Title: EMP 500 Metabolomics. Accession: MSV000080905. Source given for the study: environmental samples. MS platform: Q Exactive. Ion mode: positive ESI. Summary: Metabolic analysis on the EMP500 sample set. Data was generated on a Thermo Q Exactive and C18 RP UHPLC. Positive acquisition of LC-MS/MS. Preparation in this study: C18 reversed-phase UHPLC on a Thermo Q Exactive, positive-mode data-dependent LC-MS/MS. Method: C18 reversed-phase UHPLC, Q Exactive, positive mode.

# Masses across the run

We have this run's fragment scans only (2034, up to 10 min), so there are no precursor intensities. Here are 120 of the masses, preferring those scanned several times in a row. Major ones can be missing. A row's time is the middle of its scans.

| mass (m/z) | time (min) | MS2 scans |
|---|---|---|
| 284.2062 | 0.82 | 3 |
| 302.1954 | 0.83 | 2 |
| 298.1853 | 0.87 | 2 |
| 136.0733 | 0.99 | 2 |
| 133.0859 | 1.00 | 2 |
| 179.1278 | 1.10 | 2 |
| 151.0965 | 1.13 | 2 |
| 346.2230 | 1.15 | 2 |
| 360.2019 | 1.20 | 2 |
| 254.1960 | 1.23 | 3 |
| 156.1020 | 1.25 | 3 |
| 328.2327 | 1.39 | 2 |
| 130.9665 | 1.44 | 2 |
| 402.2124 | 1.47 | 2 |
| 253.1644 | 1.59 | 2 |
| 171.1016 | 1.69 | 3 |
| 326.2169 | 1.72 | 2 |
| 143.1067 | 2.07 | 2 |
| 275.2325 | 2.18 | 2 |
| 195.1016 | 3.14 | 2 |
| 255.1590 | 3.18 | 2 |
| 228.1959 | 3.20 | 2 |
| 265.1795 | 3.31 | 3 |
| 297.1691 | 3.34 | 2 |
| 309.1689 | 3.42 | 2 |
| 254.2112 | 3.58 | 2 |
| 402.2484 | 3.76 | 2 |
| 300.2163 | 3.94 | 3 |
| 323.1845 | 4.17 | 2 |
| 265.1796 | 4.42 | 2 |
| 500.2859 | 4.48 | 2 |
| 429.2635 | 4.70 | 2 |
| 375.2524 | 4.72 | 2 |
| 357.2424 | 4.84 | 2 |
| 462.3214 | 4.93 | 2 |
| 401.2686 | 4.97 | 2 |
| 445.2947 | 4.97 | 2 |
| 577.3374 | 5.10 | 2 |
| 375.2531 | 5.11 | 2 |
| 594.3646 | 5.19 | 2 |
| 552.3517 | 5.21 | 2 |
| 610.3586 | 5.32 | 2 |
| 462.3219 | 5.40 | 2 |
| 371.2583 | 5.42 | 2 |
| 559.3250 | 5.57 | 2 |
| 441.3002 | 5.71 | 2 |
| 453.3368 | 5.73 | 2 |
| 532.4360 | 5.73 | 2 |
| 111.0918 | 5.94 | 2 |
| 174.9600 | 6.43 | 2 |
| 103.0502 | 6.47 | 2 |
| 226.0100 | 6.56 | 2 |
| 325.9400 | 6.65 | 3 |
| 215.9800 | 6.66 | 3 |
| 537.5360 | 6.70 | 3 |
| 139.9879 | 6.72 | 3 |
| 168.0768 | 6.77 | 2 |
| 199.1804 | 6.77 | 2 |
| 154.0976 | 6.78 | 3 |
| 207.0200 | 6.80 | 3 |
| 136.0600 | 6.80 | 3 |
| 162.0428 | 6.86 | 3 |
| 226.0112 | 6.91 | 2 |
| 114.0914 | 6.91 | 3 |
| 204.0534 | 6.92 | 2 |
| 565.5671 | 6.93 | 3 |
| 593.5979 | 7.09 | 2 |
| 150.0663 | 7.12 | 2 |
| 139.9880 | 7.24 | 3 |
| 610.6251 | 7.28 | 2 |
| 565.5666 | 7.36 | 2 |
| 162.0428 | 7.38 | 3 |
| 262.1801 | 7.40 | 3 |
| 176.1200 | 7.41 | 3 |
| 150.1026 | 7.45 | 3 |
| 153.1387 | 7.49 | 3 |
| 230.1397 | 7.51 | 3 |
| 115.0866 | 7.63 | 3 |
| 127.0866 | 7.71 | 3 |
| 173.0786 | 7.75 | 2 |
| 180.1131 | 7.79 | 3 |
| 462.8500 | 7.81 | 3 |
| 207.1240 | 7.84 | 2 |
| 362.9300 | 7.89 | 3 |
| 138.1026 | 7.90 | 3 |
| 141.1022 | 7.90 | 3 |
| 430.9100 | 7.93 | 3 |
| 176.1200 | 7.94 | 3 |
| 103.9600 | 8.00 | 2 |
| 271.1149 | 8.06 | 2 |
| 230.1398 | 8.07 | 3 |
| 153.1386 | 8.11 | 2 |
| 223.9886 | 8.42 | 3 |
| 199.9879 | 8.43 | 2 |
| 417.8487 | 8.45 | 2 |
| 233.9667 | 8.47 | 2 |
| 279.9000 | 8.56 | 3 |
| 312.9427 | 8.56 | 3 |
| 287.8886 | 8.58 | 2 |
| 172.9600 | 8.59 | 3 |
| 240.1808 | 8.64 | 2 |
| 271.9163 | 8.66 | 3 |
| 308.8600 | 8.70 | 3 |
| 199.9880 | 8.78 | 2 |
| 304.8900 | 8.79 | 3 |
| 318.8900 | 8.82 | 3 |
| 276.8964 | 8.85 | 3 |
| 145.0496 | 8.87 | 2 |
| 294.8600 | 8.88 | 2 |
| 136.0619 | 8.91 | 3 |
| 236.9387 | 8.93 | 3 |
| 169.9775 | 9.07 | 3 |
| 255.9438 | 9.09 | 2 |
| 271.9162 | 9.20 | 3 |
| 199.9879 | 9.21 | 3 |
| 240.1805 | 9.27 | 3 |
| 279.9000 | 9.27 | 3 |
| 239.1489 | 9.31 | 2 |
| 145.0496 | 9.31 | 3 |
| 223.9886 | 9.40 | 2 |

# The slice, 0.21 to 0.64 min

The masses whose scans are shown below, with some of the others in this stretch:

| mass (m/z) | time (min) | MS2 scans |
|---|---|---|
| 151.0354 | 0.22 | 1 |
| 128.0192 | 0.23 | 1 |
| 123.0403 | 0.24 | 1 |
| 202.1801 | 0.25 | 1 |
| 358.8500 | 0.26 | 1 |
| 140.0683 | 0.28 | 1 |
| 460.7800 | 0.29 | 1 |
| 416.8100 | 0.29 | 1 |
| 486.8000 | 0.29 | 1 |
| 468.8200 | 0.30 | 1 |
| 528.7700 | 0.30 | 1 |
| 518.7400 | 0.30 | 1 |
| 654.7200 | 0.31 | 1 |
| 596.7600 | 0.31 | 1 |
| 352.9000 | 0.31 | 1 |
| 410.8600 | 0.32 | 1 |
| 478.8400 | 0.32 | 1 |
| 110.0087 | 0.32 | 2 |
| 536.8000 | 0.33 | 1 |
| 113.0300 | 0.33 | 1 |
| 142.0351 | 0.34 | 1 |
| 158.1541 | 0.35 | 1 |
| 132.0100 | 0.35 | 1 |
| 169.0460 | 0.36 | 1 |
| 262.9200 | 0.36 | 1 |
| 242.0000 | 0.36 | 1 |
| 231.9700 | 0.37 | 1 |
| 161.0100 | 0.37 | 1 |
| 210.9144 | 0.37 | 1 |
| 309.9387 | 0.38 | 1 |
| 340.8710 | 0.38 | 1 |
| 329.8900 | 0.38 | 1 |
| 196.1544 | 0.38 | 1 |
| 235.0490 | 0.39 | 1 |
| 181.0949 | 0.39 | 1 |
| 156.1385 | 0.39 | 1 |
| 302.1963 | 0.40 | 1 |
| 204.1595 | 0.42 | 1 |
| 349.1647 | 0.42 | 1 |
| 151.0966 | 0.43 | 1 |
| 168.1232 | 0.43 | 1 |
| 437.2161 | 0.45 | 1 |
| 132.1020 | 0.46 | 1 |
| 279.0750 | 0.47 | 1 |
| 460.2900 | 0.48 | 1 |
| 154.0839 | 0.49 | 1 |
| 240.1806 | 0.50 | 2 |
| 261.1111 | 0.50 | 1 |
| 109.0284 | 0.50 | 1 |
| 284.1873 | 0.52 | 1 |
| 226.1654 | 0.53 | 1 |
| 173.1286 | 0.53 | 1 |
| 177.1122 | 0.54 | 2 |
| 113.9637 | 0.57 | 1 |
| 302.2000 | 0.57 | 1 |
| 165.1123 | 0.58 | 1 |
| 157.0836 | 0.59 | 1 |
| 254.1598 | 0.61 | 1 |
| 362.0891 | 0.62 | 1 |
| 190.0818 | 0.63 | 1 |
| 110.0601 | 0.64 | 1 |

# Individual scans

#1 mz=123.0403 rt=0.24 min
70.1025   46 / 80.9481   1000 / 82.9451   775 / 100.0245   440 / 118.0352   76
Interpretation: Probably not a sample metabolite as such: magnesium adduct ion, MgC4H7N2O+. A better scan would help confirm this. Confidence 0.86.

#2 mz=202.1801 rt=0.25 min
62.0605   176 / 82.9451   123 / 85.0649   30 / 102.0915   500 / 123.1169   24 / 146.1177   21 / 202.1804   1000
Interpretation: Peaks explained: 102.0915 C5H12NO+, 85.0649 C5H9O+, 62.0605 C2H8NO+. 4-Hydroxy-1-(2-hydroxyethyl)-2,2,6,6-tetramethylpiperidine, C11H23NO2, [M+H]+, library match (level 2). SMILES CC1(C)CC(O)CC(C)(C)N1CCO A positional isomer or stereoisomer could give the same spectrum.

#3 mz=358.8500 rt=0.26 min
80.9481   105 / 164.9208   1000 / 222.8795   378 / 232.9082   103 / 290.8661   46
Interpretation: Reads as inorganic or metal-containing ion. Confidence 0.65.

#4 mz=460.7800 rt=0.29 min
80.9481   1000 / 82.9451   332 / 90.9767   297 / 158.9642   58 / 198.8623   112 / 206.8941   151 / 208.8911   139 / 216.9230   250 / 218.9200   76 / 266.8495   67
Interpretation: Reads as inorganic or metal-containing ion. Confidence 0.80.

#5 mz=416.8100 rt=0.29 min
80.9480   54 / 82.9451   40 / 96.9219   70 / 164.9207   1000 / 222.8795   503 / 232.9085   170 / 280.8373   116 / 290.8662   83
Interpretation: Reads as inorganic or metal-containing ion. Confidence 0.65.

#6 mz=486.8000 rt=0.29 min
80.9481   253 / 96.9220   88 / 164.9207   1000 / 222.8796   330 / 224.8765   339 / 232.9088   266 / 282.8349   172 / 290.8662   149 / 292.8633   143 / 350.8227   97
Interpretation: Reads as inorganic or metal-containing ion. Confidence 0.65.

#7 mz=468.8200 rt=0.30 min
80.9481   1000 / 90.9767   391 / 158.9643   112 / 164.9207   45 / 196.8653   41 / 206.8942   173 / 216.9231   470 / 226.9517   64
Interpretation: Reads as inorganic or metal-containing ion. Confidence 0.80.

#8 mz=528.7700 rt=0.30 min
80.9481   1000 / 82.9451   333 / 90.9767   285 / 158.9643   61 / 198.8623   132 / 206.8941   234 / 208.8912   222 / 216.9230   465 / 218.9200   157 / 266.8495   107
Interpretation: Reads as inorganic or metal-containing ion. Confidence 0.80.

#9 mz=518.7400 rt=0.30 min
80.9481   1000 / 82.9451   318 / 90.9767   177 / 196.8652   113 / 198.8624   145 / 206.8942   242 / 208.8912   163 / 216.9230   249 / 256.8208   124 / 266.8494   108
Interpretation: Reads as inorganic or metal-containing ion. Confidence 0.80.

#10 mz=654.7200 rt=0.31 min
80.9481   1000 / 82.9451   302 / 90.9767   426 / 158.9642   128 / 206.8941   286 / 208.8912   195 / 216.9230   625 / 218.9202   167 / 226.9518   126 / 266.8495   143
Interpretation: Reads as inorganic or metal-containing ion. Confidence 0.80.

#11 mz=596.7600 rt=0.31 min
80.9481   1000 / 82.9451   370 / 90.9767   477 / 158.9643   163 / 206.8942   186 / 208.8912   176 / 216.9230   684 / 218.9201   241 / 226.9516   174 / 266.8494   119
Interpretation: Reads as inorganic or metal-containing ion. Confidence 0.80.

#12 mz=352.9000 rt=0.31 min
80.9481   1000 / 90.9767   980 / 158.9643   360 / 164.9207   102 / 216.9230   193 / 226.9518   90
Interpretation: Reads as inorganic or metal-containing ion. Confidence 0.80.

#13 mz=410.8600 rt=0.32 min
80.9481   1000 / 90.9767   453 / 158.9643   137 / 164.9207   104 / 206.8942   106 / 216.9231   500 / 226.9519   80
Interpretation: Reads as inorganic or metal-containing ion. Confidence 0.80.

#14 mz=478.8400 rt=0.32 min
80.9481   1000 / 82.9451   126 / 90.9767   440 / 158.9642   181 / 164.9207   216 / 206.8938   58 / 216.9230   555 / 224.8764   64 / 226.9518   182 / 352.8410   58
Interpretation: Reads as inorganic or metal-containing ion. Confidence 0.80.

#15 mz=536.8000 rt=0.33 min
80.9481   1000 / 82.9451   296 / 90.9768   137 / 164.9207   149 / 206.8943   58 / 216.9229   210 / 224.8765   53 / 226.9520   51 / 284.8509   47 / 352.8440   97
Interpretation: Reads as inorganic or metal-containing ion. Confidence 0.80.

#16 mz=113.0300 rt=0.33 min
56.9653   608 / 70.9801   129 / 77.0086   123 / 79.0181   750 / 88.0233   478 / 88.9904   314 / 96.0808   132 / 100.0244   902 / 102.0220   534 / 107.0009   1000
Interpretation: Precursor loses 2 H2O to 77.0086. No formula scored well. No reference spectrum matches.

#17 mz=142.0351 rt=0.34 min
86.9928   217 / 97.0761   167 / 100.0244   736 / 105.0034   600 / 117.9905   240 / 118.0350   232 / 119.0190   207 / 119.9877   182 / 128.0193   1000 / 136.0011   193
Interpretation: Probably not a sample metabolite as such: magnesium adduct ion, MgC4H8NO3+. Confidence 0.70.

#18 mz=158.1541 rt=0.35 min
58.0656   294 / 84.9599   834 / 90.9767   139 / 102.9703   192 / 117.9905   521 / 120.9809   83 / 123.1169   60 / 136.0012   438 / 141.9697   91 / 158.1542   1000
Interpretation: Best ion formula, uncertain: C9H20NO+. Some main peaks are unassigned, so the spectrum may be mixed.

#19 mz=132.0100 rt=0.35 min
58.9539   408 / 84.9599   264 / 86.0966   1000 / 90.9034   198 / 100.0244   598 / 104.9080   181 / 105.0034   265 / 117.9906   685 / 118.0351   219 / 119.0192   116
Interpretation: No formula scored well. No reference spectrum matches.

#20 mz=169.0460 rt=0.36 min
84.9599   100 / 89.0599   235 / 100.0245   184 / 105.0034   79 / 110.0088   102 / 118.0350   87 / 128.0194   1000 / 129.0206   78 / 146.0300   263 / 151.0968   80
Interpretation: Probably not a sample metabolite as such: magnesium adduct ion, MgC5H9N2O3+. A better scan would help confirm this. Confidence 0.91.

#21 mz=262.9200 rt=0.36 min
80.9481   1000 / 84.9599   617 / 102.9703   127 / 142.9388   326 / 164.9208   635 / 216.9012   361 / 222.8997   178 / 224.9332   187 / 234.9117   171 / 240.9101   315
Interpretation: Reads as inorganic or metal-containing ion. Confidence 0.80.

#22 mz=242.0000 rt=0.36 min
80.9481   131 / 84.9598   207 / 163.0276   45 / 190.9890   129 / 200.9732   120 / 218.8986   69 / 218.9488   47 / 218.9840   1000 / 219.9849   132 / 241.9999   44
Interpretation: Reads as inorganic or metal-containing ion. Confidence 0.80.

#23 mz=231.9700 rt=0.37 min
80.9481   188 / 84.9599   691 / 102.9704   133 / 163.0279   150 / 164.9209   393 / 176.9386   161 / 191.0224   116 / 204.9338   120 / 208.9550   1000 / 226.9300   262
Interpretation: Reads as inorganic or metal-containing ion. Confidence 0.80.

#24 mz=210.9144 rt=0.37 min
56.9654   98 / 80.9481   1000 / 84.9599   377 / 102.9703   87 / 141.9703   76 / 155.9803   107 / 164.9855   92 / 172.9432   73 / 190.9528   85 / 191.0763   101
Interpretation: Reads as inorganic or metal-containing ion. Confidence 0.80.

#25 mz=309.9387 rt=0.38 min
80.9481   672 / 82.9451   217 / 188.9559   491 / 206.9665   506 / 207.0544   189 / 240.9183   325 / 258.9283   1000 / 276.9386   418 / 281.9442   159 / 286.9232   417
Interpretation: Reads as inorganic or metal-containing ion. Confidence 0.80.

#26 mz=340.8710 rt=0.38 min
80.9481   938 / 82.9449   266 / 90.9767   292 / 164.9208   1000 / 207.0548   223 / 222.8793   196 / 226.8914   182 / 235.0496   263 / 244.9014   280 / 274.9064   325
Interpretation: Reads as inorganic or metal-containing ion. Confidence 0.65.

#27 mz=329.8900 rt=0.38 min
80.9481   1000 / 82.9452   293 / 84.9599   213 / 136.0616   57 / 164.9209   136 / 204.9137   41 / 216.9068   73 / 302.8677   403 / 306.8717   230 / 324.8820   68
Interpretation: Reads as inorganic or metal-containing ion. Confidence 0.65.

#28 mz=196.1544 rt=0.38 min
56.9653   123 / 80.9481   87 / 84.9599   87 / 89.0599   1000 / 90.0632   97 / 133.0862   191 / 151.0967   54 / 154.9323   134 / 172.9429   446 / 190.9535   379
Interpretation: [M+NH4]+ of C8H18O4, probably 2-[2-(2-Ethoxyethoxy)ethoxy]ethanol, CCOCCOCCOCCO. Confidence 0.75. Class: Organooxygen compounds.
Structure candidates for C8H18O4 [M+NH4]+, most likely first: 2-[2-(2-Ethoxyethoxy)ethoxy]ethanol, CCOCCOCCOCCO, p=75%; something else, p=25%

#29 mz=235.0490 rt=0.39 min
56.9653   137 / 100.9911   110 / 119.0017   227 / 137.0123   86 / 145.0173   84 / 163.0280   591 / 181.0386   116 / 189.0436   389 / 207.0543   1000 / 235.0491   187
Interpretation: Reads as metal adduct ion. Confidence 0.90.

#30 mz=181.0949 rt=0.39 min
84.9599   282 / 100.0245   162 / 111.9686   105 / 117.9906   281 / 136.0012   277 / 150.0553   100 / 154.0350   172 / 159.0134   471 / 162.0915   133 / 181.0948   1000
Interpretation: Best ion formula, uncertain: C7H14N2NaO2+. Another ion of the same compound would help confirm this. Some main peaks are unassigned, so the spectrum may be mixed.

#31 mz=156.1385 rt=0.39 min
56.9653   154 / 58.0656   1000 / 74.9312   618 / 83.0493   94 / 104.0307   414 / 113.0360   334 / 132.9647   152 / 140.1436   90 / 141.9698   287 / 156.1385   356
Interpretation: Fragment formulas: 83.0493 C5H7O+, 58.0656 C3H8N+. [M+H]+ of C9H17NO; best candidate, uncertain: Triacetonamine, CC1(C)CC(=O)CC(C)(C)N1. Some main peaks are unassigned, so the spectrum may be mixed.

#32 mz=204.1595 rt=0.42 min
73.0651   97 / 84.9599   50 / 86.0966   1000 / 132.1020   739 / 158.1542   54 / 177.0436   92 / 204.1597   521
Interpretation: Ion C10H22NO3+, likely [M+H]+ of C10H21NO3; structure open. Confidence 0.98. Class: Carboxylic acids and derivatives.
Structure candidates for C10H21NO3 [M+H]+, most likely first: CC(C)CC(NC(C)(C)CO)C(=O)O (in silico), p=15%; something else, p=85%

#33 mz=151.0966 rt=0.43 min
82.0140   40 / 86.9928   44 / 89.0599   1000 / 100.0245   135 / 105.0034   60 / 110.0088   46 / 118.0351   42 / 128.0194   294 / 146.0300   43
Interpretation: [M+H]+ of C6H14O4, probably Triethylene glycol, OCCOCCOCCO. Confidence 0.80. Class: Organooxygen compounds.
Structure candidates for C6H14O4 [M+H]+, most likely first: Triethylene glycol, OCCOCCOCCO, p=80%; something else, p=20%

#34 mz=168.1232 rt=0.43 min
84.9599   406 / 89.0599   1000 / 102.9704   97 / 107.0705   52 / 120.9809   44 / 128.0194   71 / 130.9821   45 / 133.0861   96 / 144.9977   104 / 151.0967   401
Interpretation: Appears at about the same time as scan 33, and together they fit one molecule, C6H14O4, as [M+H]+ there and [M+NH4]+ here. That would make the ion C6H18NO4+.
Structure candidates for C6H14O4 [M+NH4]+, most likely first: Triethylene glycol, OCCOCCOCCO, p=55%; something else, p=45%

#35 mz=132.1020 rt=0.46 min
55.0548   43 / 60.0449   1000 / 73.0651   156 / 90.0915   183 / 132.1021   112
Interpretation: The ion is C6H14NO2+. Possibly formed in the source. Confidence 1.00.

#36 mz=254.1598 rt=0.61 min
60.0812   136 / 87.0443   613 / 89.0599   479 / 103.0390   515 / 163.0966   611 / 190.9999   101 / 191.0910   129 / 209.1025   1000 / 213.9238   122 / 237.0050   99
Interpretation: Assigned ions: 209.1025 C8H17O6+, 87.0443 C4H7O2+. Ion C10H24NO6+, likely [M+NH4]+ of C10H20O6; structure open. Confidence 0.92.
Structure candidates for C10H20O6 [M+NH4]+, most likely first: ethyl 2-[2-[2-(2-hydroxyethoxy)ethoxy]ethoxy]acetate, CCOC(=O)COCCOCCOCCO, p=23%; something else, p=77%

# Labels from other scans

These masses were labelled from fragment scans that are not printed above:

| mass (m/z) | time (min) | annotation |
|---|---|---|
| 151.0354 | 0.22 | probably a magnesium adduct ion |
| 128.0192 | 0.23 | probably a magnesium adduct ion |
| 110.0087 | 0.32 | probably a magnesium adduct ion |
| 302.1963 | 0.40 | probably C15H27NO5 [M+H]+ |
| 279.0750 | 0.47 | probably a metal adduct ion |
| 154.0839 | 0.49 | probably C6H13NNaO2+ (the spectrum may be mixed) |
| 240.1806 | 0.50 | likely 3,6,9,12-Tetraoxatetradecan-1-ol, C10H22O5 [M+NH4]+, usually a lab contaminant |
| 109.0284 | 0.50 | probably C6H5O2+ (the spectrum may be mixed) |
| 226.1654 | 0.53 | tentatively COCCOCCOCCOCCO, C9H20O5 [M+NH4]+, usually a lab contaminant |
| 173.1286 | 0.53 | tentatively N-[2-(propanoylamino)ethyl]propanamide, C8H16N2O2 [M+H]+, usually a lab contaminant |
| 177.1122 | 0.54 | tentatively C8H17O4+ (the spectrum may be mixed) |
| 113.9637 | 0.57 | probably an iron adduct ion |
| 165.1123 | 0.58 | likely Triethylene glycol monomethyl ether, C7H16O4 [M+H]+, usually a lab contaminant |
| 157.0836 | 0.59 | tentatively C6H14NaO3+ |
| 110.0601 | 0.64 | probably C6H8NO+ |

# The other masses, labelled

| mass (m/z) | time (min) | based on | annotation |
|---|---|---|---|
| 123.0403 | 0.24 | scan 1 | probably a magnesium adduct ion |
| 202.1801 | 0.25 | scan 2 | putatively 4-Hydroxy-1-(2-hydroxyethyl)-2,2,6,6-tetramethylpiperidine, C11H23NO2 [M+H]+, usually a lab contaminant |
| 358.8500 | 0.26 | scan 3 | probably an inorganic or metal-containing ion |
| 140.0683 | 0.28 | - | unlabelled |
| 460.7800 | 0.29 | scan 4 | probably an inorganic or metal-containing ion |
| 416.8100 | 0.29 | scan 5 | probably an inorganic or metal-containing ion |
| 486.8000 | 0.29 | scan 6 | probably an inorganic or metal-containing ion |
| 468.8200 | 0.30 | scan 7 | probably an inorganic or metal-containing ion |
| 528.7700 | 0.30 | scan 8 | probably an inorganic or metal-containing ion |
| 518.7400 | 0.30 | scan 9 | probably an inorganic or metal-containing ion |
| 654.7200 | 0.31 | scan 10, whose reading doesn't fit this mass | unlabelled |
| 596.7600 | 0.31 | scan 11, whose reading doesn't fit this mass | unlabelled |
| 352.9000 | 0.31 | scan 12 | probably an inorganic or metal-containing ion |
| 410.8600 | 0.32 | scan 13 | probably an inorganic or metal-containing ion |
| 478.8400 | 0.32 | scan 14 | probably an inorganic or metal-containing ion |
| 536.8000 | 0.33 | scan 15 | probably an inorganic or metal-containing ion |
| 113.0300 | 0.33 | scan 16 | unlabelled |
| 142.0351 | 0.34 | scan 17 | probably a magnesium adduct ion |
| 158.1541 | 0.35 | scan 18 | tentatively C9H20NO+ (the spectrum may be mixed) |
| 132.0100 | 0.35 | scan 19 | unlabelled |
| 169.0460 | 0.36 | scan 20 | probably a magnesium adduct ion |
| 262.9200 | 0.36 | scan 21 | probably an inorganic or metal-containing ion |
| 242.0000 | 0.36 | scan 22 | probably an inorganic or metal-containing ion |
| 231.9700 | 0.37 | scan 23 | probably an inorganic or metal-containing ion |
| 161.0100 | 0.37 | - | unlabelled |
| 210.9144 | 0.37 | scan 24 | probably an inorganic or metal-containing ion |
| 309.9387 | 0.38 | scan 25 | probably an inorganic or metal-containing ion |
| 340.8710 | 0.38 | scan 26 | probably an inorganic or metal-containing ion |
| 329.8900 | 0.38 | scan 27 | probably an inorganic or metal-containing ion |
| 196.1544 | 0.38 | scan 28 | likely 2-[2-(2-Ethoxyethoxy)ethoxy]ethanol, C8H18O4 [M+NH4]+, usually a lab contaminant |
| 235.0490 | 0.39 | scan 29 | probably a metal adduct ion |
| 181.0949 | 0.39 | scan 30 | tentatively C7H14N2NaO2+ (the spectrum may be mixed) |
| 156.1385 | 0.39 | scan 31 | tentatively Triacetonamine, C9H17NO [M+H]+ (the spectrum may be mixed), usually a lab contaminant |
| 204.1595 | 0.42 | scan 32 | probably C10H21NO3 [M+H]+ |
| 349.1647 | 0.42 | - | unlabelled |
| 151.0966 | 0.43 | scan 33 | likely Triethylene glycol, C6H14O4 [M+H]+, usually a lab contaminant |
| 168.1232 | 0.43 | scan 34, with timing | probably [M+NH4]+ of the molecule that gives 151.0966 (likely Triethylene glycol), usually a lab contaminant |
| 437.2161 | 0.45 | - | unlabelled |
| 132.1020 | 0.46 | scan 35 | C6H14NO2+ |
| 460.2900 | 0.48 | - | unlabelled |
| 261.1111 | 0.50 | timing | probably [M+K]+ of the molecule that gives 240.1806 (likely 3,6,9,12-Tetraoxatetradecan-1-ol), usually a lab contaminant |
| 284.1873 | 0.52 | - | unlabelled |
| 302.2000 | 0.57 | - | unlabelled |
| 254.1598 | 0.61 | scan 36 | probably C10H20O6 [M+NH4]+ |
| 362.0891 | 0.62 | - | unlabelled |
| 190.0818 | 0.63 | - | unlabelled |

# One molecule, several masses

- At 0.43 min, 2 masses probably come from one molecule, likely Triethylene glycol (C6H14O4), usually a lab contaminant: 151.0966 [M+H]+ and 168.1232 [M+NH4]+.
- At 0.50 min, 2 masses probably come from one molecule, likely 3,6,9,12-Tetraoxatetradecan-1-ol (C10H22O5), usually a lab contaminant: 240.1806 [M+NH4]+ and 261.1111 [M+K]+.